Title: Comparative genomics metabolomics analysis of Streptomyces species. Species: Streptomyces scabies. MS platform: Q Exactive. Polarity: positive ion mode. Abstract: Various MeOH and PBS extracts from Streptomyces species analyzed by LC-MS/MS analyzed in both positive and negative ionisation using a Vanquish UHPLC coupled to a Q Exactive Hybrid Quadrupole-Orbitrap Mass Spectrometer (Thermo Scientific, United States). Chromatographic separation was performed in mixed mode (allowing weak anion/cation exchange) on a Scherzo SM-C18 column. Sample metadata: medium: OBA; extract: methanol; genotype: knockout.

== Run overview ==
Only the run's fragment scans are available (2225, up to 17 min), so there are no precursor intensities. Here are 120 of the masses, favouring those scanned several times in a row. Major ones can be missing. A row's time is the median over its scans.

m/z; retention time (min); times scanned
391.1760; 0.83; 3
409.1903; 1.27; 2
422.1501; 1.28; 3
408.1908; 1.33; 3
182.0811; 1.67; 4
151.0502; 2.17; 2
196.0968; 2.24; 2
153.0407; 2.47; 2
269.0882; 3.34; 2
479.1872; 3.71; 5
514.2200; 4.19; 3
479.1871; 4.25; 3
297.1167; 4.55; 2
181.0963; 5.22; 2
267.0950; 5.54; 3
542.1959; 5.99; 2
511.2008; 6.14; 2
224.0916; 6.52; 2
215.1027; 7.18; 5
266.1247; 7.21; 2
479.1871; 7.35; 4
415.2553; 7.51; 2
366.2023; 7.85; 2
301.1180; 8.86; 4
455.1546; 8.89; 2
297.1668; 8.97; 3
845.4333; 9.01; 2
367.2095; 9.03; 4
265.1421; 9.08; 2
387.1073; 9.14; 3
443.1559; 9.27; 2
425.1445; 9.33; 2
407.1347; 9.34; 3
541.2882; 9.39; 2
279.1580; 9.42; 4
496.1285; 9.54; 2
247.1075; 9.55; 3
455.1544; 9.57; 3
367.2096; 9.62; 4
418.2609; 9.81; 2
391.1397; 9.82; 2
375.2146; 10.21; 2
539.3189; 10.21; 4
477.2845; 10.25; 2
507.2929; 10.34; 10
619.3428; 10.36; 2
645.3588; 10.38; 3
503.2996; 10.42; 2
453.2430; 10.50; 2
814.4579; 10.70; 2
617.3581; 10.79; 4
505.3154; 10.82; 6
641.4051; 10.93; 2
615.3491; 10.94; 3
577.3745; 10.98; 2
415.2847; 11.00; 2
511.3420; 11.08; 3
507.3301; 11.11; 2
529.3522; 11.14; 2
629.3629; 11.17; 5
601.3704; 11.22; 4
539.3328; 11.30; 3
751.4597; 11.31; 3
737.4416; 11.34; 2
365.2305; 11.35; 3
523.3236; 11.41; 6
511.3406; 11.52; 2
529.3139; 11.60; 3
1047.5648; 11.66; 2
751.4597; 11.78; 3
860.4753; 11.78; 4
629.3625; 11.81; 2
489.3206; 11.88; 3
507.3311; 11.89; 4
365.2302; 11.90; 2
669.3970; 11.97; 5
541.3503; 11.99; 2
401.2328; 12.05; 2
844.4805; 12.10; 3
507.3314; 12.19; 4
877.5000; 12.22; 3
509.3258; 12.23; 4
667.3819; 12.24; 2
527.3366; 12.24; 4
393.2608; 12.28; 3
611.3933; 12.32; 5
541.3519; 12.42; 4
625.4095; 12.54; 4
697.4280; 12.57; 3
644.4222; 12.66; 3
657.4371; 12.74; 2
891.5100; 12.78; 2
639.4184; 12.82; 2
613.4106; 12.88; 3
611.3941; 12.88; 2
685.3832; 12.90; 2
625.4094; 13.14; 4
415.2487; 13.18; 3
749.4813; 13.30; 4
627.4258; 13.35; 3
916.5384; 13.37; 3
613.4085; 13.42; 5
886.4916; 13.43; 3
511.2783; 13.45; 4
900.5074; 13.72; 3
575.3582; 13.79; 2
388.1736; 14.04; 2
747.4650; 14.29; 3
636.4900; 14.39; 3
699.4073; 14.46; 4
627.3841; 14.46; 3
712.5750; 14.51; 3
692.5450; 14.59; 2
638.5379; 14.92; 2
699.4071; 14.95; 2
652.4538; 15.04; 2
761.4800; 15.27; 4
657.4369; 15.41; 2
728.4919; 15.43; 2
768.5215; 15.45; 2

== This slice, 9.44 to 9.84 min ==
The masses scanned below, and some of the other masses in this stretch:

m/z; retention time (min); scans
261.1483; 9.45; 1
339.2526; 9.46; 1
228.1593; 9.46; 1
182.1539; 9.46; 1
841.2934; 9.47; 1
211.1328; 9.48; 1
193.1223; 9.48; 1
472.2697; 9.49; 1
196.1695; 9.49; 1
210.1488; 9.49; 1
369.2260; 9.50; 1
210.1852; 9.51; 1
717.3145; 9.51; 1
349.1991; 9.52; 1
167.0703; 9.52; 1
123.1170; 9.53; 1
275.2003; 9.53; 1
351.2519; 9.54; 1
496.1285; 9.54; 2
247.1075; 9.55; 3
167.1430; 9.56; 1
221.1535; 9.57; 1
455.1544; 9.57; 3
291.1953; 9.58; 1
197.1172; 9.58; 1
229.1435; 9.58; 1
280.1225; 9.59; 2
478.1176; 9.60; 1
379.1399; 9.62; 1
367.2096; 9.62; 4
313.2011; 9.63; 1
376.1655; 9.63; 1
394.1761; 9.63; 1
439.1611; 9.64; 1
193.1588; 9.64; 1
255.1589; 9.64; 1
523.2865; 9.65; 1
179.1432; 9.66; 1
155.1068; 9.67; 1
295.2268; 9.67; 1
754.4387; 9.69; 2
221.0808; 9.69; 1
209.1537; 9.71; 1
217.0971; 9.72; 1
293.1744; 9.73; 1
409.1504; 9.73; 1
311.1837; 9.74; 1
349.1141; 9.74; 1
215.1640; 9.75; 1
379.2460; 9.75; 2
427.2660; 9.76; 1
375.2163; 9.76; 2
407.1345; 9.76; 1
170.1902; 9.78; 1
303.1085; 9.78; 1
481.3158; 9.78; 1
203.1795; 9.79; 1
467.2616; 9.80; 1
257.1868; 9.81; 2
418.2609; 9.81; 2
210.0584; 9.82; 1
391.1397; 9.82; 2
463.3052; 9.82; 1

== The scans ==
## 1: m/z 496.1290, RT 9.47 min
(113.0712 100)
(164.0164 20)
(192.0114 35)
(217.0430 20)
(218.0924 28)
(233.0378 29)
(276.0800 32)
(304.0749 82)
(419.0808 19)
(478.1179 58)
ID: C23H22N5O6S+; most likely C23H21N5O6S as [M+H]+. No structure assigned. Estimated probability 0.97. Class: Carboxylic acids and derivatives.
Peak assignments:
- 478.1179 = C23H20N5O5S+ (loss of H2O)
- 419.0808 = C21H15N4O4S+ (loss of C2H7NO2)
- 304.0749 = C14H14N3O3S+
- 276.0800 = C13H14N3O2S+
- 233.0378 = C11H9N2O2S+
- 218.0924 = C11H12N3O2+
- 217.0430 = C11H9N2OS+
- 192.0114 = C9H6NO2S+
- 164.0164 = C8H6NOS+
- 113.0712 = C5H9N2O+

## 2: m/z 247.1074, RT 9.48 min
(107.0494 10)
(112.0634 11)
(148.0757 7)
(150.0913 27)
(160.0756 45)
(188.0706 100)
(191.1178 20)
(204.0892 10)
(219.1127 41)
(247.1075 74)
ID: C13H15N2O3+; most likely C13H14N2O3 as [M+H]+. No structure assigned. Estimated probability 0.96.
Peak assignments:
- 247.1075 = C13H15N2O3+ precursor
- 219.1127 = C12H15N2O2+ (loss of CO)
- 204.0892 = C11H12N2O2+•
- 191.1178 = C11H15N2O+ (loss of C2O2)
- 188.0706 = C11H10NO2+ (loss of C2H5NO)
- 160.0756 = C10H10NO+ (loss of C3H5NO2)
- 150.0913 = C9H12NO+ (loss of C4H3NO2)
- 148.0757 = C9H10NO+ (loss of C4H5NO2)
- 107.0494 = C7H7O+

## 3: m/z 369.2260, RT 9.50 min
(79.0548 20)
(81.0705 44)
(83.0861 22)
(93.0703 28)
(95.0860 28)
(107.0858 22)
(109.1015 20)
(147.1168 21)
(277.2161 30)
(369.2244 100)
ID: Formula candidates: C20H33O6+ 0.39. Low-mass fragments fit 147.1168 C11H15+, 109.1015 C8H13+, 107.0858 C8H11+, 95.0860 C7H11+, 93.0703 C7H9+, 83.0861 C6H11+, 81.0705 C6H9+, 79.0548 C6H7+.

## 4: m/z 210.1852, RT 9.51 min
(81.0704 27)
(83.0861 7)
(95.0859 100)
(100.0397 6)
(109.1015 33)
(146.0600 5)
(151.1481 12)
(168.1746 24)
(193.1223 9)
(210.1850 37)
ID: C13H24NO+; most likely C13H23NO as [M+H]+. No structure assigned. Estimated probability 0.82.
Possible structures for C13H23NO [M+H]+ (probability):
- N-[(2E,4E)-undeca-2,4-dienyl]acetamide, CCCCCCC=CC=CCNC(C)=O: 0.47
- something else: 0.53
Peak assignments:
- 210.1850 = C13H24NO+ precursor
- 168.1746 = C11H22N+ (loss of C2H2O)
- 151.1481 = C11H19+ (loss of C2H5NO)
- 109.1015 = C8H13+
- 95.0859 = C7H11+
- 83.0861 = C6H11+
- 81.0704 = C6H9+

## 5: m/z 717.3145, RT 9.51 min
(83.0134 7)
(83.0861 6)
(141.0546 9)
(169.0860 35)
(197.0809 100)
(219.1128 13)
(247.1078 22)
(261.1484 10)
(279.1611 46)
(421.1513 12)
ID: Low-mass fragments fit 141.0546 C7H9O3+, 83.0861 C6H11+.

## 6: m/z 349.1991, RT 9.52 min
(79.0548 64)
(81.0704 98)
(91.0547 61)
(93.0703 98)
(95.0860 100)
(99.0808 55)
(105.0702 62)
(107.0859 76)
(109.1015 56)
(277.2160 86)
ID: Low-mass fragments fit 109.1015 C8H13+, 107.0859 C8H11+, 105.0702 C8H9+, 99.0808 C6H11O+, 95.0860 C7H11+, 93.0703 C7H9+, 91.0547 C7H7+, 81.0704 C6H9+, 79.0548 C6H7+. Commonly read as 91.0547 (benzyl or tropylium), though other structures fit.

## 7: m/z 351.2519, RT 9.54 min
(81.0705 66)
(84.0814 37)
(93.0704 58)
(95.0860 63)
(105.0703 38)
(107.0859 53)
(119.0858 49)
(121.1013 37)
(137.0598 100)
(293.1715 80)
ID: Low-mass fragments fit 121.1013 C9H13+, 119.0858 C9H11+, 107.0859 C8H11+, 105.0703 C8H9+, 95.0860 C7H11+, 93.0704 C7H9+, 84.0814 C5H10N+, 81.0705 C6H9+. Commonly read as 84.0814 (lysine or pipecolate immonium), though other structures fit.

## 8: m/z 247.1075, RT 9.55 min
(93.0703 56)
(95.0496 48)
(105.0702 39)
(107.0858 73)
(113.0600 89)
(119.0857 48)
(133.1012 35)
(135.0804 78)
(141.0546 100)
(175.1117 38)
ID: C13H15N2O3+; most likely C13H14N2O3 as [M+H]+. No structure assigned. A better scan would help confirm this. Estimated probability 0.90.
Peak assignments:
- 175.1117 = C12H15O+ (loss of CN2O2)
- 141.0546 = C7H9O3+
- 135.0804 = C9H11O+
- 133.1012 = C10H13+
- 119.0857 = C9H11+
- 113.0600 = C6H9O2+
- 107.0858 = C8H11+
- 105.0702 = C8H9+
- 95.0496 = C6H7O+
- 93.0703 = C7H9+

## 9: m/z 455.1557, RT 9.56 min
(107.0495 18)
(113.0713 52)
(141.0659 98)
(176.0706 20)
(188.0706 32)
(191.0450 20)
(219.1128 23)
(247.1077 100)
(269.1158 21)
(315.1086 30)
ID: C22H22N4O7, [M+H]+: 3,4-Dihydroxyphenyl-thaxtomin A or an isomer (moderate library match). CN1C(=O)C(O)(Cc2ccc(O)c(O)c2)N(C)C(=O)C1Cc1c[nH]c2cccc([N+](=O)[O-])c12. Belongs to Carboxylic acids and derivatives.
Peak assignments:
- 247.1077 = C13H15N2O3+
- 219.1128 = C12H15N2O2+
- 191.0450 = C9H7N2O3+
- 188.0706 = C11H10NO2+
- 176.0706 = C10H10NO2+
- 113.0713 = C5H9N2O+
- 107.0495 = C7H7O+

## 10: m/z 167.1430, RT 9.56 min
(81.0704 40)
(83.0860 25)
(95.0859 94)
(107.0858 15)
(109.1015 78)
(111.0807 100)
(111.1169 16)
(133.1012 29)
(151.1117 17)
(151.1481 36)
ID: C11H19O+; most likely C11H18O as [M+H]+. No structure assigned. Estimated probability 0.86.
Possible structures for C11H18O [M+H]+ (probability):
- 2-(4-methylcyclohex-3-en-1-yl)but-3-en-2-ol, C=CC(C)(O)C1CC=C(C)CC1: 0.19
- 3-[(1S)-4-methylcyclohex-3-en-1-yl]but-2-en-1-ol, CC1=CCC(C(C)=CCO)CC1: 0.05
- something else: 0.76
Peak assignments:
- 151.1117 = C10H15O+ (loss of CH4)
- 133.1012 = C10H13+
- 111.1169 = C8H15+ (loss of C3H4O)
- 111.0807 = C7H11O+ (loss of C4H8)
- 109.1015 = C8H13+ (loss of C3H6O)
- 107.0858 = C8H11+ (loss of C3H8O)
- 95.0859 = C7H11+ (loss of C4H8O)
- 83.0860 = C6H11+ (loss of C5H8O)
- 81.0704 = C6H9+ (loss of C5H10O)

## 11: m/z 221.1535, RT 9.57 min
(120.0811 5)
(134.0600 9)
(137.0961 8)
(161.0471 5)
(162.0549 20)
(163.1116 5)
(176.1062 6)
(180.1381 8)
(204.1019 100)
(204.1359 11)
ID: Tentative composition C14H21O2+. Some main peaks are unassigned, so the spectrum may be mixed.

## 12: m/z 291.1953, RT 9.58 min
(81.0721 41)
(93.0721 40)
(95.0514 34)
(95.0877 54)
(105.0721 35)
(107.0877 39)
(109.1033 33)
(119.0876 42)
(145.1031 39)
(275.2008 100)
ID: The ion is C18H27O3+. A better scan would help confirm this. Some main peaks are unassigned, so the spectrum may be mixed.

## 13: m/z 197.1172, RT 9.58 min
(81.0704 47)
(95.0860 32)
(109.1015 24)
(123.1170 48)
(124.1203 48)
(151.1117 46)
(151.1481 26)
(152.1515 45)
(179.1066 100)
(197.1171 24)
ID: C11H17O3+; most likely C11H16O3 as [M+H]+. No structure assigned. Estimated probability 0.84.
Peak assignments:
- 197.1171 = C11H17O3+ precursor
- 179.1066 = C11H15O2+ (loss of H2O)
- 151.1117 = C10H15O+ (loss of CH2O2)
- 123.1170 = C9H15+ (loss of C2H2O3)
- 109.1015 = C8H13+ (loss of C3H4O3)
- 95.0860 = C7H11+
- 81.0704 = C6H9+

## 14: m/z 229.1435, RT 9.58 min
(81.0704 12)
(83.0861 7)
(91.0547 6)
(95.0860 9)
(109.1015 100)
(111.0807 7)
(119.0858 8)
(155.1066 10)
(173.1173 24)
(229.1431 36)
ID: C12H21O4+; most likely C12H20O4 as [M+H]+. No structure assigned. Estimated probability 0.92.
Peak assignments:
- 229.1431 = C12H21O4+ precursor
- 173.1173 = C9H17O3+ (loss of C3H4O)
- 155.1066 = C9H15O2+ (loss of C3H6O2)
- 119.0858 = C9H11+
- 111.0807 = C7H11O+
- 109.1015 = C8H13+
- 95.0860 = C7H11+
- 91.0547 = C7H7+
- 83.0861 = C6H11+
- 81.0704 = C6H9+

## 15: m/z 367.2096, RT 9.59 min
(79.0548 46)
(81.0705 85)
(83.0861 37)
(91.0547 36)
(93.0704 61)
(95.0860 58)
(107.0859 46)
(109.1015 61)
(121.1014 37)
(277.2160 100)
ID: Low-mass fragments fit 121.1014 C9H13+, 109.1015 C8H13+, 107.0859 C8H11+, 95.0860 C7H11+, 93.0704 C7H9+, 91.0547 C7H7+, 83.0861 C6H11+, 81.0705 C6H9+, 79.0548 C6H7+. Commonly read as 91.0547 (benzyl or tropylium), though other structures fit.

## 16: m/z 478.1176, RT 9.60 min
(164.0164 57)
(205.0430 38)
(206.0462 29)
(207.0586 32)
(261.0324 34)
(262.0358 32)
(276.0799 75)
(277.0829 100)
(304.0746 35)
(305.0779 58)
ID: The ion is C23H20N5O5S+. This ion alone may not settle the call. Estimated probability 0.94.
Peak assignments:
- 277.0829 = C13H13N2O5+
- 276.0799 = C13H14N3O2S+
- 207.0586 = C10H11N2OS+
- 205.0430 = C10H9N2OS+
- 164.0164 = C8H6NOS+

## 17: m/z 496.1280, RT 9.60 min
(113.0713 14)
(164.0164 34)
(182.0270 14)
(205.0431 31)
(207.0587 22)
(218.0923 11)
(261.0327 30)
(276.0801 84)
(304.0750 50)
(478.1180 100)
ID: C23H22N5O6S+; most likely C23H21N5O6S as [M+H]+. No structure assigned. Estimated probability 0.96.
Peak assignments:
- 478.1180 = C23H20N5O5S+ (loss of H2O)
- 304.0750 = C14H14N3O3S+
- 276.0801 = C13H14N3O2S+
- 261.0327 = C12H9N2O3S+
- 218.0923 = C11H12N3O2+
- 207.0587 = C10H11N2OS+
- 205.0431 = C10H9N2OS+
- 182.0270 = C8H8NO2S+
- 164.0164 = C8H6NOS+
- 113.0713 = C5H9N2O+

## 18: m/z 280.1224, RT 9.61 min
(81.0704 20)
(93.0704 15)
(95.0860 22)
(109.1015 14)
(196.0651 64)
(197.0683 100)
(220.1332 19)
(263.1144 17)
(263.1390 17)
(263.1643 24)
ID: Tentative composition C12H18N5OS+. The call may need more than this one scan.

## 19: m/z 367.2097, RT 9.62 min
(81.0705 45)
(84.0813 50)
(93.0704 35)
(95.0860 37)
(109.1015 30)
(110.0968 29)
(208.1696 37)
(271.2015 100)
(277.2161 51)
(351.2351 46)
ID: Low-mass fragments fit 110.0968 C7H12N+, 109.1015 C8H13+, 95.0860 C7H11+, 93.0704 C7H9+, 84.0813 C5H10N+, 81.0705 C6H9+. Commonly read as 84.0813 (lysine or pipecolate immonium), though other structures fit.

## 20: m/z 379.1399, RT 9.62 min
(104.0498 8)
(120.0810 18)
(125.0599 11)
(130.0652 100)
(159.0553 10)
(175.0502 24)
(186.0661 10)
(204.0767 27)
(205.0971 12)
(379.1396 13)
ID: Likely Des-n-methylthaxtomin c, O=C1NC(Cc2c[nH]c3cccc([N+](=O)[O-])c23)C(=O)NC1Cc1ccccc1 or a close isomer (C20H18N4O4, [M+H]+). Estimated probability 0.79.
Peak assignments:
- 379.1396 = C20H19N4O4+ precursor
- 205.0971 = C11H13N2O2+
- 204.0767 = C10H10N3O2+
- 186.0661 = C10H8N3O+
- 175.0502 = C9H7N2O2+
- 159.0553 = C9H7N2O+
- 130.0652 = C9H8N+
- 125.0599 = C7H9O2+
- 120.0810 = C8H10N+
- 104.0498 = C7H6N+

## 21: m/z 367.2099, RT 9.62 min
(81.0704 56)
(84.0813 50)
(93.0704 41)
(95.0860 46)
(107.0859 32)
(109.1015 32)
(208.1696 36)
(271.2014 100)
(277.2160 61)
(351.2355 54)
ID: Low-mass fragments fit 109.1015 C8H13+, 107.0859 C8H11+, 95.0860 C7H11+, 93.0704 C7H9+, 84.0813 C5H10N+, 81.0704 C6H9+. Commonly read as 84.0813 (lysine or pipecolate immonium), though other structures fit.

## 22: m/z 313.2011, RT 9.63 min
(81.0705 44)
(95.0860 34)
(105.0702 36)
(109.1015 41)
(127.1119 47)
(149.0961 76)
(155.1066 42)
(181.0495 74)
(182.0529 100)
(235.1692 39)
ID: Tentative composition C17H29O5+. Estimated probability 0.68.
Peak assignments:
- 235.1692 = C15H23O2+ (loss of C2H6O3)
- 155.1066 = C9H15O2+
- 149.0961 = C10H13O+
- 127.1119 = C8H15O+
- 109.1015 = C8H13+
- 105.0702 = C8H9+
- 95.0860 = C7H11+
- 81.0705 = C6H9+

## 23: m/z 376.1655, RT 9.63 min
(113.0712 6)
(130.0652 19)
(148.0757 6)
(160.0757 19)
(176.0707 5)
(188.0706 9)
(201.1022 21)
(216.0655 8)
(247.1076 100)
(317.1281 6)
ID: Tentative composition C22H22N3O3+. Estimated probability 0.65.
Possible structures for C22H21N3O3 [M+H]+ (probability):
- CN1C(=O)C(Cc2c[nH]c3ccccc23)N(C)C(=O)C1=Cc1cccc(O)c1 (in silico): 0.11
- something else: 0.89
Peak assignments:
- 317.1281 = C20H17N2O2+ (loss of C2H5NO)
- 247.1076 = C13H15N2O3+
- 216.0655 = C12H10NO3+
- 201.1022 = C12H13N2O+
- 188.0706 = C11H10NO2+
- 176.0707 = C10H10NO2+
- 160.0757 = C10H10NO+
- 148.0757 = C9H10NO+
- 130.0652 = C9H8N+
- 113.0712 = C5H9N2O+

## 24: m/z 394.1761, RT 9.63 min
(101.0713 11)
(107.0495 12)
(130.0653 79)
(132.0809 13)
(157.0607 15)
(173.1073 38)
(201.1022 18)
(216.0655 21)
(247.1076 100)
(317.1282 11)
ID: Tentatively p-Thaxtomin A, CN1C(=O)C(O)(Cc2cccc(O)c2)N(C)C(=O)C1Cc1c[nH]c2ccccc12 or a related isomer (C22H23N3O4, [M+H]+). Estimated probability 0.50.
Possible structures for C22H23N3O4 [M+H]+ (probability):
- p-Thaxtomin A, CN1C(=O)C(O)(Cc2cccc(O)c2)N(C)C(=O)C1Cc1c[nH]c2ccccc12: 0.13
- something else: 0.87
Peak assignments:
- 317.1282 = C20H17N2O2+ (loss of C2H7NO2)
- 247.1076 = C13H15N2O3+
- 216.0655 = C12H10NO3+
- 201.1022 = C12H13N2O+
- 173.1073 = C11H13N2+
- 157.0607 = C6H9N2O3+
- 132.0809 = C9H10N+
- 130.0653 = C9H8N+
- 107.0495 = C7H7O+
- 101.0713 = C4H9N2O+

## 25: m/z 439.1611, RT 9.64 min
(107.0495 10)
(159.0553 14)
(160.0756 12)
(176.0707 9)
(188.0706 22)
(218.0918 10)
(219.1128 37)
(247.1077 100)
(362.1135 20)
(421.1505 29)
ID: Tentatively O-thaxtomin A, CN1C(=O)C(O)(Cc2ccccc2O)N(C)C(=O)C1Cc1c[nH]c2cccc([N+](=O)[O-])c12 or a related isomer (C22H22N4O6, [M+H]+). Estimated probability 0.51.
Peak assignments:
- 421.1505 = C22H21N4O5+ (loss of H2O)
- 362.1135 = C20H16N3O4+ (loss of C2H7NO2)
- 247.1077 = C13H15N2O3+
- 219.1128 = C12H15N2O2+
- 218.0918 = C11H12N3O2+
- 188.0706 = C11H10NO2+
- 176.0707 = C10H10NO2+
- 160.0756 = C10H10NO+
- 159.0553 = C9H7N2O+
- 107.0495 = C7H7O+

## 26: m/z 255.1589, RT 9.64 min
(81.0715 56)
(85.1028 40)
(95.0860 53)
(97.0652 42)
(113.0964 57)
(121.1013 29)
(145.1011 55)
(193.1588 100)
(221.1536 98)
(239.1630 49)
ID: The ion is C14H23O4+. Estimated probability 1.00.
Peak assignments:
- 193.1588 = C13H21O+ (loss of CH2O3)
- 145.1011 = C11H13+
- 121.1013 = C9H13+
- 113.0964 = C7H13O+
- 97.0652 = C6H9O+
- 95.0860 = C7H11+

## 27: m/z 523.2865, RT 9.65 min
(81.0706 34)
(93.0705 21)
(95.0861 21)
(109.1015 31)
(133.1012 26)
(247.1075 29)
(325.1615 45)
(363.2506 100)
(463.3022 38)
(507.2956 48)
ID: Low-mass fragments fit 133.1012 C10H13+, 109.1015 C8H13+, 95.0861 C7H11+.

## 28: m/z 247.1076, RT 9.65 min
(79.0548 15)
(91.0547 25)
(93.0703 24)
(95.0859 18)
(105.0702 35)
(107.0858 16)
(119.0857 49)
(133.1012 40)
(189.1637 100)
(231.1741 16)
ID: C13H15N2O3+; most likely C13H14N2O3 as [M+H]+. No structure assigned. A better scan would help confirm this. Estimated probability 0.89.
Peak assignments:
- 133.1012 = C10H13+
- 119.0857 = C9H11+
- 107.0858 = C8H11+
- 105.0702 = C8H9+
- 95.0859 = C7H11+
- 93.0703 = C7H9+
- 91.0547 = C7H7+
- 79.0548 = C6H7+

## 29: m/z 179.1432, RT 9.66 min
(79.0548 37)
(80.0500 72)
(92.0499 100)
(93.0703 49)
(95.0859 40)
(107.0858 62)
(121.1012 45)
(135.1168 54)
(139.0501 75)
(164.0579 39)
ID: C12H19O+; most likely C12H18O as [M+H]+. No structure assigned. Some main peaks are unassigned, so the spectrum may be mixed.

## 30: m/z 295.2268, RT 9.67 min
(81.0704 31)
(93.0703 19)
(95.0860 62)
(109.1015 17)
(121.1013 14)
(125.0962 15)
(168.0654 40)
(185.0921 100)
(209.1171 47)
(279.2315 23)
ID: The ion is C18H31O3+. Estimated probability 0.98.
Peak assignments:
- 209.1171 = C12H17O3+ (loss of C6H14)
- 125.0962 = C8H13O+
- 121.1013 = C9H13+
- 109.1015 = C8H13+
- 95.0860 = C7H11+
- 93.0703 = C7H9+
- 81.0704 = C6H9+

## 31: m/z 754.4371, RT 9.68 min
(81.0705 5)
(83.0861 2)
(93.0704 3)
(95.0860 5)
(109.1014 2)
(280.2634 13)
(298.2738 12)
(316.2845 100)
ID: Formula candidates: C39H64NO13+ 0.72. If C39H64NO13+: assigned product ions: 316.2845 C18H38NO3+, 298.2738 C18H36NO2+, 280.2634 C18H34NO+, 95.0860 C7H11+, 81.0705 C6H9+.

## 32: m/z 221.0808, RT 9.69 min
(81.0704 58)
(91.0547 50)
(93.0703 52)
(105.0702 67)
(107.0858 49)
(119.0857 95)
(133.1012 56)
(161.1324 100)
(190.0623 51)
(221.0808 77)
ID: The ion is C12H13O4+. Estimated probability 0.97.
Peak assignments:
- 221.0808 = C12H13O4+ precursor
- 190.0623 = C11H10O3+•
- 133.1012 = C10H13+ (loss of C2O4)
- 119.0857 = C9H11+
- 107.0858 = C8H11+
- 105.0702 = C8H9+
- 93.0703 = C7H9+
- 91.0547 = C7H7+
- 81.0704 = C6H9+

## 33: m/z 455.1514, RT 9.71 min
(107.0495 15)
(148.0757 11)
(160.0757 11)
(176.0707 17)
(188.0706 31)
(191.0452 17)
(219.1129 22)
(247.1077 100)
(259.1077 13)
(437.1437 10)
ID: Formula candidates: C16H27N2O13+ 0.48; C27H24N2O3P+ 0.09. Low-mass fragments fit 107.0495 C7H7O+.

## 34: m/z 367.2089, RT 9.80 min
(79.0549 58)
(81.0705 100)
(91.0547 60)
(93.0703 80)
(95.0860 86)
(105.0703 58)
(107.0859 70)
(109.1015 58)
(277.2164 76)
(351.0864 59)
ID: Low-mass fragments fit 109.1015 C8H13+, 107.0859 C8H11+, 105.0703 C8H9+, 95.0860 C7H11+, 93.0703 C7H9+, 91.0547 C7H7+, 81.0705 C6H9+. Commonly read as 91.0547 (benzyl or tropylium), though other structures fit.

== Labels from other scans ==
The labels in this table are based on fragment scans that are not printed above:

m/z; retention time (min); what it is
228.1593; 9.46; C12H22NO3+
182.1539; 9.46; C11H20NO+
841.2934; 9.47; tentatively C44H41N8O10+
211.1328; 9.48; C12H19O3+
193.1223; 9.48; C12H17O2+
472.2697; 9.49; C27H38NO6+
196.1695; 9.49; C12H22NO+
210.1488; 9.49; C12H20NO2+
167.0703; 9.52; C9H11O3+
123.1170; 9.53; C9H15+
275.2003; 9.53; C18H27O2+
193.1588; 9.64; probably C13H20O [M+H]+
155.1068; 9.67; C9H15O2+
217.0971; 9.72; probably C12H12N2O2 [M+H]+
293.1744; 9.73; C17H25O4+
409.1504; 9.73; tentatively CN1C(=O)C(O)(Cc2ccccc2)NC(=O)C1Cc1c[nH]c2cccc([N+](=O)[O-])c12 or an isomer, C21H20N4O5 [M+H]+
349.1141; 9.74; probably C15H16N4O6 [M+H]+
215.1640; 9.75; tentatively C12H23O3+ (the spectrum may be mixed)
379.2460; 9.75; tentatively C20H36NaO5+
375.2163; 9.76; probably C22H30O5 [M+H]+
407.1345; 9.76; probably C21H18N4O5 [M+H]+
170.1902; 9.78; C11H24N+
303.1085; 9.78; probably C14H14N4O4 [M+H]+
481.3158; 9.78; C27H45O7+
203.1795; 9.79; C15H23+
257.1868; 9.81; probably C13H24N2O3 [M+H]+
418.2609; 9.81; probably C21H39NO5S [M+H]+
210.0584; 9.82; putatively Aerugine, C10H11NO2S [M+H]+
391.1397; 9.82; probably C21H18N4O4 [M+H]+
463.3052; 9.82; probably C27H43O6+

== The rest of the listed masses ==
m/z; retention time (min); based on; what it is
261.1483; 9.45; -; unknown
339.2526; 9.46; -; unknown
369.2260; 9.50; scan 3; unknown
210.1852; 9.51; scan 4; probably C13H23NO [M+H]+
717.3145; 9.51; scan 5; unknown
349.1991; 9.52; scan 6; unknown
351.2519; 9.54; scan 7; unknown
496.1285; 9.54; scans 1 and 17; probably C23H21N5O6S [M+H]+
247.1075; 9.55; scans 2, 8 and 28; probably C13H14N2O3 [M+H]+
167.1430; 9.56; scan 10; probably C11H18O [M+H]+
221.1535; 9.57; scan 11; tentatively C14H21O2+ (the spectrum may be mixed)
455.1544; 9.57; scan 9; tentatively 3,4-Dihydroxyphenyl-thaxtomin A or an isomer, C22H22N4O7 [M+H]+
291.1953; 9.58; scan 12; probably C18H27O3+ (the spectrum may be mixed)
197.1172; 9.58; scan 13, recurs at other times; probably C11H16O3 [M+H]+ (perhaps background, or a peak's tail)
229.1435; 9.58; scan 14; probably C12H20O4 [M+H]+
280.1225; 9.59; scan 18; tentatively C12H18N5OS+
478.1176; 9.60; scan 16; probably C23H20N5O5S+
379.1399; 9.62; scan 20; likely Des-n-methylthaxtomin c or an isomer, C20H18N4O4 [M+H]+
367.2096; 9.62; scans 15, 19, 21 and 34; unknown
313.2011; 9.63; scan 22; tentatively C17H29O5+
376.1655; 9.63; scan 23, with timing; probably [M+H-H2O]+ of the molecule that gives 394.1761 (tentatively p-Thaxtomin A or an isomer)
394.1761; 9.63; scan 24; tentatively p-Thaxtomin A or an isomer, C22H23N3O4 [M+H]+
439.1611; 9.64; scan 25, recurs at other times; tentatively O-thaxtomin A or an isomer, C22H22N4O6 [M+H]+ (perhaps background, or a peak's tail)
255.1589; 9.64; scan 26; C14H23O4+
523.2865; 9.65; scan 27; unknown
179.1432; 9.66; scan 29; probably C12H18O [M+H]+ (the spectrum may be mixed)
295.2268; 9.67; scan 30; C18H31O3+
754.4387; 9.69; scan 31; unknown
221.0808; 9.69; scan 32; C12H13O4+
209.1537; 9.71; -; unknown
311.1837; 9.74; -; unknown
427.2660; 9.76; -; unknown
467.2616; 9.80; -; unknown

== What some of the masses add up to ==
- At 9.63 min, 2 masses probably come from one molecule, tentatively p-Thaxtomin A or an isomer (C22H23N3O4): 394.1761 [M+H]+ and 376.1655 [M+H-H2O]+.